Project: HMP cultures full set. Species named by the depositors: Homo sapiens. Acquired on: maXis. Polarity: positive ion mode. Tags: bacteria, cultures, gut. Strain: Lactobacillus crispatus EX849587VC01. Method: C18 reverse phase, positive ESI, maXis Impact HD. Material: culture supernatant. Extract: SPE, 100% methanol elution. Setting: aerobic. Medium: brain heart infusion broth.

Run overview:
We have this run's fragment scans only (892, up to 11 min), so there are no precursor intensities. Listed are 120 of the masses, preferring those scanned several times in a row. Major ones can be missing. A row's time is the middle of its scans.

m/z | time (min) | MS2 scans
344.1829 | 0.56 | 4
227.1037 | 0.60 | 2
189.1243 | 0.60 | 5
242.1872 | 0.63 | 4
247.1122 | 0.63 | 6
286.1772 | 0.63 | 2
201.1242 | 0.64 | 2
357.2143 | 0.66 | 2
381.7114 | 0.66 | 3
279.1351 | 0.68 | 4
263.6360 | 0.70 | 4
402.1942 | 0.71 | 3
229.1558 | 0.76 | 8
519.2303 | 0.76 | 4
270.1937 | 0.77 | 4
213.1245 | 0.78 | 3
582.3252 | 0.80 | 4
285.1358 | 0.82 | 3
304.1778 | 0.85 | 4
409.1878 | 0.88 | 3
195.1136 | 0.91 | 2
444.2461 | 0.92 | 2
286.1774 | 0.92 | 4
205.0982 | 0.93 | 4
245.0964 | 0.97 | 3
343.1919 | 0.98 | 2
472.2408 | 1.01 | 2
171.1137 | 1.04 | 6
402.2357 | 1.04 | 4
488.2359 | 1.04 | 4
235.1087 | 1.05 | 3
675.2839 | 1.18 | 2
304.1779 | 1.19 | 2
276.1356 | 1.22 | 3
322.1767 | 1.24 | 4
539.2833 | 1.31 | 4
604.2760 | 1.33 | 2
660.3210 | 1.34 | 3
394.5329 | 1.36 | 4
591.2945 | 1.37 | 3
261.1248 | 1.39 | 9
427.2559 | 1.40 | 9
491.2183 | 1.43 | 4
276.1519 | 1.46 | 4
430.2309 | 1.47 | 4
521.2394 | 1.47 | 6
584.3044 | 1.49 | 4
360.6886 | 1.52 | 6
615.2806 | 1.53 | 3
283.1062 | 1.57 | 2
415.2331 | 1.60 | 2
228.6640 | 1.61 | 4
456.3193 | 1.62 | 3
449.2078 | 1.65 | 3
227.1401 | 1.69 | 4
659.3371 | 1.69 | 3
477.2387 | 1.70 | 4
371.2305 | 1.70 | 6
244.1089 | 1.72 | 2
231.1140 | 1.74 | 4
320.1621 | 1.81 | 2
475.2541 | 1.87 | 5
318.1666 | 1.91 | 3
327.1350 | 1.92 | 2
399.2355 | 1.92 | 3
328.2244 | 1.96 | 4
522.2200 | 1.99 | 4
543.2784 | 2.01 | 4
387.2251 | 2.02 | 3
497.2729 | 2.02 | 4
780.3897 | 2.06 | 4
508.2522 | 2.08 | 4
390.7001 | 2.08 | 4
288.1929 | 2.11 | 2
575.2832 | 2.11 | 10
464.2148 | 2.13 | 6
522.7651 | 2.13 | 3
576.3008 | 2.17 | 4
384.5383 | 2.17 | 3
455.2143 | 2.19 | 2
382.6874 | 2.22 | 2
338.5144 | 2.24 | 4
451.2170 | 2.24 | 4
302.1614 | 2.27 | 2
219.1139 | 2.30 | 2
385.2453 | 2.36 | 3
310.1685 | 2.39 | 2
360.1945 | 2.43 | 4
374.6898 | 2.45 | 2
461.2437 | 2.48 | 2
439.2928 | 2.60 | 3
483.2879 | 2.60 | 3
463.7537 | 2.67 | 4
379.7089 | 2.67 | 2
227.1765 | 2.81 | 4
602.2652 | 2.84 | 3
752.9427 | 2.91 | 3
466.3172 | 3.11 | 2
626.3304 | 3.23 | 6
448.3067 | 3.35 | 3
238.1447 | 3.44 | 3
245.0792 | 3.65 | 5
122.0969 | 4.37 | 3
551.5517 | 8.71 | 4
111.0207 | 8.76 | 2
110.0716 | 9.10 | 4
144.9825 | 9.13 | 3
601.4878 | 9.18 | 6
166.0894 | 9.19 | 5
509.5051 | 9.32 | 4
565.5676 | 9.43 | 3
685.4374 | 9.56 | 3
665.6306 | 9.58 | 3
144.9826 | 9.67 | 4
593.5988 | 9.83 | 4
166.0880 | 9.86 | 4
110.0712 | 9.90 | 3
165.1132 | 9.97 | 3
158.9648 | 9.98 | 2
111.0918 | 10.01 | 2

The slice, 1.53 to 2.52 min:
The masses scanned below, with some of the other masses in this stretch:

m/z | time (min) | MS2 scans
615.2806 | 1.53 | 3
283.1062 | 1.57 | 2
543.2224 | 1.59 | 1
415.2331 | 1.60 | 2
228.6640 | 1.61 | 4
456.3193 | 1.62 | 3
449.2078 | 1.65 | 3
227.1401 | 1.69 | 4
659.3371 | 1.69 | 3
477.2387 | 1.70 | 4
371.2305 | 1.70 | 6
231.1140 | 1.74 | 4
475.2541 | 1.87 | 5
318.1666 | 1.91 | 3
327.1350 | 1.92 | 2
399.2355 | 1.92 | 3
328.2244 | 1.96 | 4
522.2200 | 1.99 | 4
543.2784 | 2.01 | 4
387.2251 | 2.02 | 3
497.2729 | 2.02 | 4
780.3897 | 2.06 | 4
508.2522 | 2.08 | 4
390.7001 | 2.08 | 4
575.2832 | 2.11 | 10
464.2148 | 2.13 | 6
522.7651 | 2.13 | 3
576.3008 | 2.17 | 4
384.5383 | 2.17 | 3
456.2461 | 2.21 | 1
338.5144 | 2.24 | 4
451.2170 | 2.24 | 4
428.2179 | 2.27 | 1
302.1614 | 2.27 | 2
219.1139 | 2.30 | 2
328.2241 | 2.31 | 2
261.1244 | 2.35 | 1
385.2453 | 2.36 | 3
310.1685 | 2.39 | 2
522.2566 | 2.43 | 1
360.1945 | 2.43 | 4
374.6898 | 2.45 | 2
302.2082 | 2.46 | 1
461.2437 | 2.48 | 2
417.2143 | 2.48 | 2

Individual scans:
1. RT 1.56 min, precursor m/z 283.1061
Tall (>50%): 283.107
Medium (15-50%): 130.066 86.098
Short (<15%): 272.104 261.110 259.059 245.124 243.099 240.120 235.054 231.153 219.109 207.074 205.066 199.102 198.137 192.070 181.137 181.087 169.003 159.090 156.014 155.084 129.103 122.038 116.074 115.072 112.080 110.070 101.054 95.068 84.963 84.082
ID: Composition C14H16N2NaO3+; not identified further. Another ion of the same compound would help confirm this.

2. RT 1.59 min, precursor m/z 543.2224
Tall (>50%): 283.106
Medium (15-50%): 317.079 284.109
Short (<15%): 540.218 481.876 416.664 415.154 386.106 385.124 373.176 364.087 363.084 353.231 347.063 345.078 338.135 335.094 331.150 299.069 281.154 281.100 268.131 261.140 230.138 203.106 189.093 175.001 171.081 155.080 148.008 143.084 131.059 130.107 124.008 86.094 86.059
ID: Composition C28H32N4NaO6+; not identified further. This scan alone may not settle the call. Estimated probability 0.96.
Assigned peaks:
m/z 86.059 C4H8NO+
m/z 171.081 C12H11O+
m/z 345.078 C21H13O5+
m/z 363.084 C19H16NaO6+

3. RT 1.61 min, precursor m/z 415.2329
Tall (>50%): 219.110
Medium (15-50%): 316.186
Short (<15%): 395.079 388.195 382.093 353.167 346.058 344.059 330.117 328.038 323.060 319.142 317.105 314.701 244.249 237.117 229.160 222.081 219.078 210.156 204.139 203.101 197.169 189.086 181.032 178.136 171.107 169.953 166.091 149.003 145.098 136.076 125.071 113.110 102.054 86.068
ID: Tentative composition C20H32N4NaO4+. Another ion of the same compound would help confirm this. Estimated probability 0.60.
Assigned peaks:
m/z 125.071 C6H9N2O+
m/z 136.076 C8H10NO+
m/z 145.098 C6H13N2O2+
m/z 178.136 C12H18O+•
m/z 181.032 C4H6N4NaO3+
m/z 203.101 C6H16N2NaO4+
m/z 204.139 C13H18NO+
m/z 222.081 C14H10N2O+•
m/z 229.160 C16H21O+
m/z 316.186 C15H25N4NaO2+•

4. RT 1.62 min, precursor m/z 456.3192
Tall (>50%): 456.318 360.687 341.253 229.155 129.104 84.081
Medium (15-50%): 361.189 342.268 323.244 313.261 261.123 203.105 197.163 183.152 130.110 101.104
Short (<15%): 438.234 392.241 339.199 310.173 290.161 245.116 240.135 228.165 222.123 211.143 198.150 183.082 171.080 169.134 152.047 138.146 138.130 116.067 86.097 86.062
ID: C22H42N5O5+; most likely C22H41N5O5 as [M+H]+. No structure assigned. This scan alone may not settle the call. Estimated probability 0.75.
Assigned peaks:
m/z 84.081 C5H10N+
m/z 86.097 C5H12N+
m/z 129.104 C6H13N2O+
m/z 152.047 C6H6N3O2+
m/z 169.134 C9H17N2O+
m/z 171.080 C12H11O+
m/z 183.082 C13H11O+
m/z 198.150 C11H20NO2+
m/z 203.105 C8H15N2O4+
m/z 229.155 C11H21N2O3+
m/z 240.135 C11H18N3O3+
m/z 313.261 C16H33N4O2+
m/z 323.244 C17H31N4O2+
m/z 342.268 C20H32N5+
m/z 392.241 C20H32N4O4+•
m/z 456.318 C22H42N5O5+ precursor

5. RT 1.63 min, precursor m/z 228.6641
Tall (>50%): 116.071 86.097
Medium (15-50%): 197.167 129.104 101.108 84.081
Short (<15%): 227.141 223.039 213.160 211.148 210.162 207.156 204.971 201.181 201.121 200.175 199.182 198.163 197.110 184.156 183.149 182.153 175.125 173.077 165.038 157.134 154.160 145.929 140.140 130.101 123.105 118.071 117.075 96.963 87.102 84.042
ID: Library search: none. Formula: undetermined.

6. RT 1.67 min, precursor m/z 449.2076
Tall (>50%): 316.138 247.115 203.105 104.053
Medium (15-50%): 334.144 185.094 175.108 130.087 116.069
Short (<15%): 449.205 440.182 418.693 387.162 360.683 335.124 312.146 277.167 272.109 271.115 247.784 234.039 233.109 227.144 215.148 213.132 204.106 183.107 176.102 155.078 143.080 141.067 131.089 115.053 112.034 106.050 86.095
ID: Likely CSCCC(NC(=O)C(NC(=O)C(N)C(C)O)C(C)O)C(=O)N1CCCC1C(=O)O or a close isomer (C18H32N4O7S, [M+H]+). Estimated probability 0.75. Class: Carboxylic acids and derivatives.
Assigned peaks:
m/z 104.053 C4H10NS+
m/z 106.050 C3H8NO3+
m/z 115.053 C9H7+
m/z 130.087 C6H12NO2+
m/z 141.067 C6H9N2O2+
m/z 175.108 C7H15N2O3+
m/z 185.094 C8H13N2O3+
m/z 203.105 C11H13N3O+•
m/z 213.132 C12H21OS+
m/z 215.148 C12H23OS+
m/z 227.144 C16H19O+
m/z 247.115 C15H19OS+
m/z 312.146 C15H22NO6+
m/z 334.144 C13H24N3O5S+
m/z 387.162 C17H27N2O6S+ loss of CH6N2O
m/z 449.205 C18H33N4O7S+ precursor

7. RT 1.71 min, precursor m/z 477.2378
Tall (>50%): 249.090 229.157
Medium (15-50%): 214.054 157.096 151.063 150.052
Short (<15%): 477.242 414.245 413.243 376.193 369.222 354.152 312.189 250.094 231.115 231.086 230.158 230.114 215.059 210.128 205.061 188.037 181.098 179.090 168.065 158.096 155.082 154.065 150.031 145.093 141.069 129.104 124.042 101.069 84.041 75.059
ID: C20H37N4O7S+; most likely C20H36N4O7S as [M+H]+. No structure assigned. Estimated probability 0.89. Class: Polypeptides.
Assigned peaks:
m/z 150.052 C3H8N3O4+
m/z 151.063 C6H7N4O+
m/z 155.082 C7H11N2O2+
m/z 181.098 C9H13N2O2+
m/z 214.054 C9H12NO3S+
m/z 229.157 C11H21N2O3+
m/z 230.114 C9H16N3O4+
m/z 231.115 C13H15N2O2+
m/z 376.193 C16H30N3O5S+
m/z 477.242 C20H37N4O7S+ precursor
Chance of each structure for C20H36N4O7S [M+H]+:
8% CCC(C)C(NC(=O)C1CCCN1C(=O)C(CCS(C)=O)NC(=O)C(N)C(C)O)C(=O)O (in silico)
3% CC(C)CC(NC(=O)C1CCCN1C(=O)C(CCS(C)=O)NC(=O)C(N)C(C)O)C(=O)O (in silico)
89% not listed

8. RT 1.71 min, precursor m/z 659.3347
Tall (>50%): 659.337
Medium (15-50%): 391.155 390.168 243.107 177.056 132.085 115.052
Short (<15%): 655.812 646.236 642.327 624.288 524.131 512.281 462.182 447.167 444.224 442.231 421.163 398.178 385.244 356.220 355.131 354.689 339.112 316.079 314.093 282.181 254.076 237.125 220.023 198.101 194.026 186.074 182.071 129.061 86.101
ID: C27H47N8O11+; most likely C27H46N8O11 as [M+H]+. No structure assigned. Estimated probability 0.85. Class: Polypeptides. This scan alone may not settle the call.
Assigned peaks:
m/z 115.052 C4H7N2O2+
m/z 177.056 C10H9O3+
m/z 182.071 C11H8N3+
m/z 198.101 C9H14N2O3+•
m/z 237.125 C12H17N2O3+
m/z 390.168 C19H24N3O6+
m/z 462.182 C17H28N5O10+
m/z 659.337 C27H47N8O11+ precursor

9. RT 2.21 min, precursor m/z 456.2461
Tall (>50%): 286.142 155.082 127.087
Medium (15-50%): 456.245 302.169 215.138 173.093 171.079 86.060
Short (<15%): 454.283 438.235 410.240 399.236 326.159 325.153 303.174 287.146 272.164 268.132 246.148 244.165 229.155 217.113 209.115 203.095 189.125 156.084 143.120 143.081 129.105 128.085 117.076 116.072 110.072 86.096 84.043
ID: C20H34N5O7+; most likely C20H33N5O7 as [M+H]+. No structure assigned. Estimated probability 0.90. Class: Carboxylic acids and derivatives.
Assigned peaks:
m/z 86.060 C4H8NO+
m/z 86.096 C5H12N+
m/z 110.072 C5H8N3+
m/z 116.072 C5H10NO2+
m/z 127.087 C6H11N2O+
m/z 143.081 C6H11N2O2+
m/z 155.082 C7H11N2O2+
m/z 171.079 C10H9N3+•
m/z 173.093 C7H13N2O3+
m/z 209.115 C7H17N2O5+
m/z 229.155 C11H21N2O3+
m/z 244.165 C11H22N3O3+
m/z 286.142 C12H20N3O5+
m/z 302.169 C8H24N5O7+
m/z 325.153 C14H21N4O5+
m/z 410.240 C19H32N5O5+ loss of CH2O2
m/z 438.235 C20H32N5O6+ loss of H2O
m/z 456.245 C20H34N5O7+ precursor

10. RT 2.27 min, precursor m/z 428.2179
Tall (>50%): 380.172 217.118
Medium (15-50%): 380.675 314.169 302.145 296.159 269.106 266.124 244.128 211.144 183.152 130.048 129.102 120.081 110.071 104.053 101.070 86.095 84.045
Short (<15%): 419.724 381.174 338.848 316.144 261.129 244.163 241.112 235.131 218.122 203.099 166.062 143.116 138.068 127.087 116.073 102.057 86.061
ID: Composition C23H30N3O5+; not identified further. May be an in-source fragment. Estimated probability 0.90.
Assigned peaks:
m/z 84.045 C4H6NO+
m/z 86.061 C4H8NO+
m/z 110.071 C5H8N3+
m/z 120.081 C8H10N+
m/z 127.087 C6H11N2O+
m/z 129.102 C6H13N2O+
m/z 138.068 C8H10O2+•
m/z 166.062 C7H8N3O2+
m/z 211.144 C11H19N2O2+
m/z 217.118 C9H17N2O4+
m/z 235.131 C9H19N2O5+
m/z 241.112 C15H15NO2+•
m/z 244.128 C10H18N3O4+
m/z 261.129 C19H17O+
m/z 269.106 C16H15NO3+•
m/z 316.144 C20H18N3O+
m/z 380.172 C22H24N2O4+•

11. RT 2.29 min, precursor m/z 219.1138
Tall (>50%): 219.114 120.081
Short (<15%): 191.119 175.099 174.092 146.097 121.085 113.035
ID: Composition C12H15N2O2+; not identified further. Estimated probability 1.00. Class: Carboxylic acids and derivatives.
Assigned peaks:
m/z 120.081 C8H10N+ loss of C4H5NO2
m/z 146.097 C10H12N+ loss of C2H3NO2
m/z 191.119 C11H15N2O+ loss of CO
m/z 219.114 C12H15N2O2+ precursor
Chance of each structure for C12H14N2O2 [M+H]+:
46% Cyclo(L-Phe-Ala), CC1NC(=O)C(Cc2ccccc2)NC1=O
54% not listed

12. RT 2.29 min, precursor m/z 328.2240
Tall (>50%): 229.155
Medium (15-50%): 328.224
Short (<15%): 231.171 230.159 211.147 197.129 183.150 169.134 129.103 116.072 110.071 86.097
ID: C16H30N3O4+; most likely C16H29N3O4 as [M+H]+. No structure assigned. Estimated probability 0.96. Class: Carboxylic acids and derivatives.
Assigned peaks:
m/z 86.097 C5H12N+
m/z 169.134 C9H17N2O+
m/z 183.150 C10H19N2O+
m/z 197.129 C10H17N2O2+
m/z 229.155 C11H21N2O3+ loss of C5H9NO
m/z 328.224 C16H30N3O4+ precursor
Chance of each structure for C16H29N3O4 [M+H]+:
50% Diprotin B, CC(C)CC(NC(=O)C1CCCN1C(=O)C(N)C(C)C)C(=O)O
31% CCC(C)C(NC(=O)C1CCCN1C(=O)C(N)C(C)C)C(=O)O
19% not listed

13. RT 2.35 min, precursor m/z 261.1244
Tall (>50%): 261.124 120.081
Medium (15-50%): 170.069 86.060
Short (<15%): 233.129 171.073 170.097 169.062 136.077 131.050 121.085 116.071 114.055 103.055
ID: Level 3: C14H16N2O3 | [M+H]+ | cyclo(Phe-4-Hyp) or isomer | c1cccc(CC2NC(=O)C3CC(O)CN3C2=O)c1. (Organic acids and derivatives / Carboxylic acids and derivatives).
Assigned peaks:
m/z 103.055 C8H7+
m/z 114.055 C5H8NO2+
m/z 120.081 C8H10N+
m/z 131.050 C9H7O+
m/z 170.069 C7H10N2O3+•
m/z 233.129 C13H17N2O2+ loss of CO
m/z 261.124 C14H17N2O3+ precursor

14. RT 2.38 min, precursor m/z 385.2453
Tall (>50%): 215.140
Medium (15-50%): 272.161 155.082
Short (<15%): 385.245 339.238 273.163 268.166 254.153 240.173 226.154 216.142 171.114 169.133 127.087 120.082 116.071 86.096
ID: C18H33N4O5+; most likely C18H32N4O5 as [M+H]+. No structure assigned. Estimated probability 0.99. Class: Polypeptides.
Assigned peaks:
m/z 86.096 C5H12N+
m/z 127.087 C6H11N2O+
m/z 155.082 C7H11N2O2+
m/z 171.114 C8H15N2O2+
m/z 215.140 C10H19N2O3+
m/z 268.166 C13H22N3O3+
m/z 272.161 C12H22N3O4+
m/z 385.245 C18H33N4O5+ precursor
Chance of each structure for C18H32N4O5 [M+H]+:
11% CCC(C)C(N)C(=O)NCC(=O)N1CCCC1C(=O)NC(C(=O)O)C(C)C (in silico)
11% CC(C)CC(N)C(=O)NCC(=O)N1CCCC1C(=O)NC(C(=O)O)C(C)C (in silico)
78% not listed

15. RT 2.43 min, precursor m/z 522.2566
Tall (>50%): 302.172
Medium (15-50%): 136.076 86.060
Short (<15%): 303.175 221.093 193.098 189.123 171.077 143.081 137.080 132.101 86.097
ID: C24H36N5O8+; most likely C24H35N5O8 as [M+H]+. No structure assigned. Estimated probability 0.97. Class: Carboxylic acids and derivatives.
Assigned peaks:
m/z 86.060 C4H8NO+
m/z 136.076 C8H10NO+
m/z 143.081 C6H11N2O2+
m/z 171.077 C7H11N2O3+
m/z 193.098 C10H13N2O2+
m/z 302.172 C13H24N3O5+
Chance of each structure for C24H35N5O8 [M+H]+:
6% CC(C)CC(NC(=O)CNC(=O)C1CC(O)CN1C(=O)C(Cc1ccc(O)cc1)NC(=O)CN)C(=O)O (in silico)
4% CCC(C)C(NC(=O)CNC(=O)C1CC(O)CN1C(=O)C(Cc1ccc(O)cc1)NC(=O)CN)C(=O)O (in silico)
90% not listed

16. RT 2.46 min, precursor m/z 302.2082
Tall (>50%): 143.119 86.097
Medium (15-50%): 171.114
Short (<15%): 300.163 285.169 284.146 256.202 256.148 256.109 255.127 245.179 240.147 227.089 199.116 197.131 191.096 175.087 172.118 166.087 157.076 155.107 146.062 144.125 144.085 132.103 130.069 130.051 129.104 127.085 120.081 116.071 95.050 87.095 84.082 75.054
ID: C14H28N3O4+; most likely C14H27N3O4 as [M+H]+. No structure assigned. Estimated probability 0.94.
Assigned peaks:
m/z 86.097 C5H12N+
m/z 116.071 C5H10NO2+
m/z 120.081 C8H10N+
m/z 129.104 C6H13N2O+
m/z 132.103 C6H14NO2+
m/z 143.119 C7H15N2O+
m/z 171.114 C8H15N2O2+
Chance of each structure for C14H27N3O4 [M+H]+:
17% Gly-Ile-Ile, CCC(C)C(NC(=O)C(NC(=O)CN)C(C)CC)C(=O)O
5% Gly-Leu-Ile, CCC(C)C(NC(=O)C(CC(C)C)NC(=O)CN)C(=O)O
4% Gly-Ile-Leu, CCC(C)C(NC(=O)CN)C(=O)NC(CC(C)C)C(=O)O
74% not listed

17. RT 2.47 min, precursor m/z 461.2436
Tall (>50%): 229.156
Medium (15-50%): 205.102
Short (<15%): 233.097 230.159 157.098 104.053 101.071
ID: Composition C20H37N4O6S+; not identified further. Estimated probability 0.99. Class: Carboxylic acids and derivatives.
Assigned peaks:
m/z 157.098 C7H13N2O2+
m/z 229.156 C11H21N2O3+

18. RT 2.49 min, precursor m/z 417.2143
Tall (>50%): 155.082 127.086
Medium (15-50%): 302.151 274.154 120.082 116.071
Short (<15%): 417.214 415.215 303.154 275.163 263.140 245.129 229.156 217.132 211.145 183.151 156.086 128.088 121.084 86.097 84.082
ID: C21H29N4O5+; most likely C21H28N4O5 as [M+H]+. No structure assigned. Estimated probability 0.95. Class: Polypeptides.
Assigned peaks:
m/z 86.097 C5H12N+
m/z 116.071 C5H10NO2+
m/z 120.082 C8H10N+
m/z 127.086 C6H11N2O+
m/z 155.082 C7H11N2O2+
m/z 211.145 C11H19N2O2+
m/z 229.156 C11H21N2O3+
m/z 245.129 C14H17N2O2+
m/z 263.140 C14H19N2O3+
m/z 274.154 C15H20N3O2+
m/z 302.151 C16H20N3O3+
m/z 417.214 C21H29N4O5+ precursor
Chance of each structure for C21H28N4O5 [M+H]+:
21% NCC(=O)N1CCCC1C(=O)NC(Cc1ccccc1)C(=O)N1CCCC1C(=O)O (in silico)
79% not listed

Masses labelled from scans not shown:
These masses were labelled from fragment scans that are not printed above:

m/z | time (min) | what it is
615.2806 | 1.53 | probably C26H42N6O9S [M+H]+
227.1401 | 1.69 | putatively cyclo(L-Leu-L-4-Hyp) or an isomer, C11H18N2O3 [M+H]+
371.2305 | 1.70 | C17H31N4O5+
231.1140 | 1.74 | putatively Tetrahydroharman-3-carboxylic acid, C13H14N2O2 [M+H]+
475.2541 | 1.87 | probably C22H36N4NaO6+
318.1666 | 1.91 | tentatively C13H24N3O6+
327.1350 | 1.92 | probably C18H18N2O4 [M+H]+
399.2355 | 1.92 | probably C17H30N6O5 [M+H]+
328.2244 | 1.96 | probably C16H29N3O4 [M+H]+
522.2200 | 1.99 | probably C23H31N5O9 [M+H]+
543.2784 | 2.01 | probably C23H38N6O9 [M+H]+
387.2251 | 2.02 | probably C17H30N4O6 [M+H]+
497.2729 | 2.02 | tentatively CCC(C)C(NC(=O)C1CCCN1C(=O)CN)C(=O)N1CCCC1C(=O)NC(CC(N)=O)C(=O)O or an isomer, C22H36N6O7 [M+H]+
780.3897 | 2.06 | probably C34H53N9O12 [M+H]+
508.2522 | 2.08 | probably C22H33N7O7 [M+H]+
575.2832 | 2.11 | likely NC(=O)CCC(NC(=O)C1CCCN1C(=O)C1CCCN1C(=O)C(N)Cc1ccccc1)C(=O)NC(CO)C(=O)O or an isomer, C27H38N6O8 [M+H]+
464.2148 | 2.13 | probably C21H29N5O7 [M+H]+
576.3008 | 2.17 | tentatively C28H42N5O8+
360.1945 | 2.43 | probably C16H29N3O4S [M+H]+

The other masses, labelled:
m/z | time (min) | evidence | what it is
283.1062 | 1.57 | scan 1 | probably C14H16N2NaO3+
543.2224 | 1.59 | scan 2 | probably C28H32N4NaO6+
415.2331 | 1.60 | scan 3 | tentatively C20H32N4NaO4+
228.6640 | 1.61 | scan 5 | not assigned
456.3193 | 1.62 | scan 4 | probably C22H41N5O5 [M+H]+
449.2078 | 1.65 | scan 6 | likely CSCCC(NC(=O)C(NC(=O)C(N)C(C)O)C(C)O)C(=O)N1CCCC1C(=O)O or an isomer, C18H32N4O7S [M+H]+
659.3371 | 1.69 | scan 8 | probably C27H46N8O11 [M+H]+
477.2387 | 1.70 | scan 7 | probably C20H36N4O7S [M+H]+
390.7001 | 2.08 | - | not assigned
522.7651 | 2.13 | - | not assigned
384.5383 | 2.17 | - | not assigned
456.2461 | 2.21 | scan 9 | probably C20H33N5O7 [M+H]+
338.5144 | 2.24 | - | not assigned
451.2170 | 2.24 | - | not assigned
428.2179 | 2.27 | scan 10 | probably C23H30N3O5+
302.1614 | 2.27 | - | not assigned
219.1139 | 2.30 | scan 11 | C12H15N2O2+
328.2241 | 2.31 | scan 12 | probably C16H29N3O4 [M+H]+
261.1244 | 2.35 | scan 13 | tentatively cyclo(Phe-4-Hyp) or an isomer, C14H16N2O3 [M+H]+
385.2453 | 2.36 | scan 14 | probably C18H32N4O5 [M+H]+
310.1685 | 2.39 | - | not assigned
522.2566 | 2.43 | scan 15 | probably C24H35N5O8 [M+H]+
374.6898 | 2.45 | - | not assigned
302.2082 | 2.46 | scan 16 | probably C14H27N3O4 [M+H]+
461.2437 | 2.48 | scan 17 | C20H37N4O6S+
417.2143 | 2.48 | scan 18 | probably C21H28N4O5 [M+H]+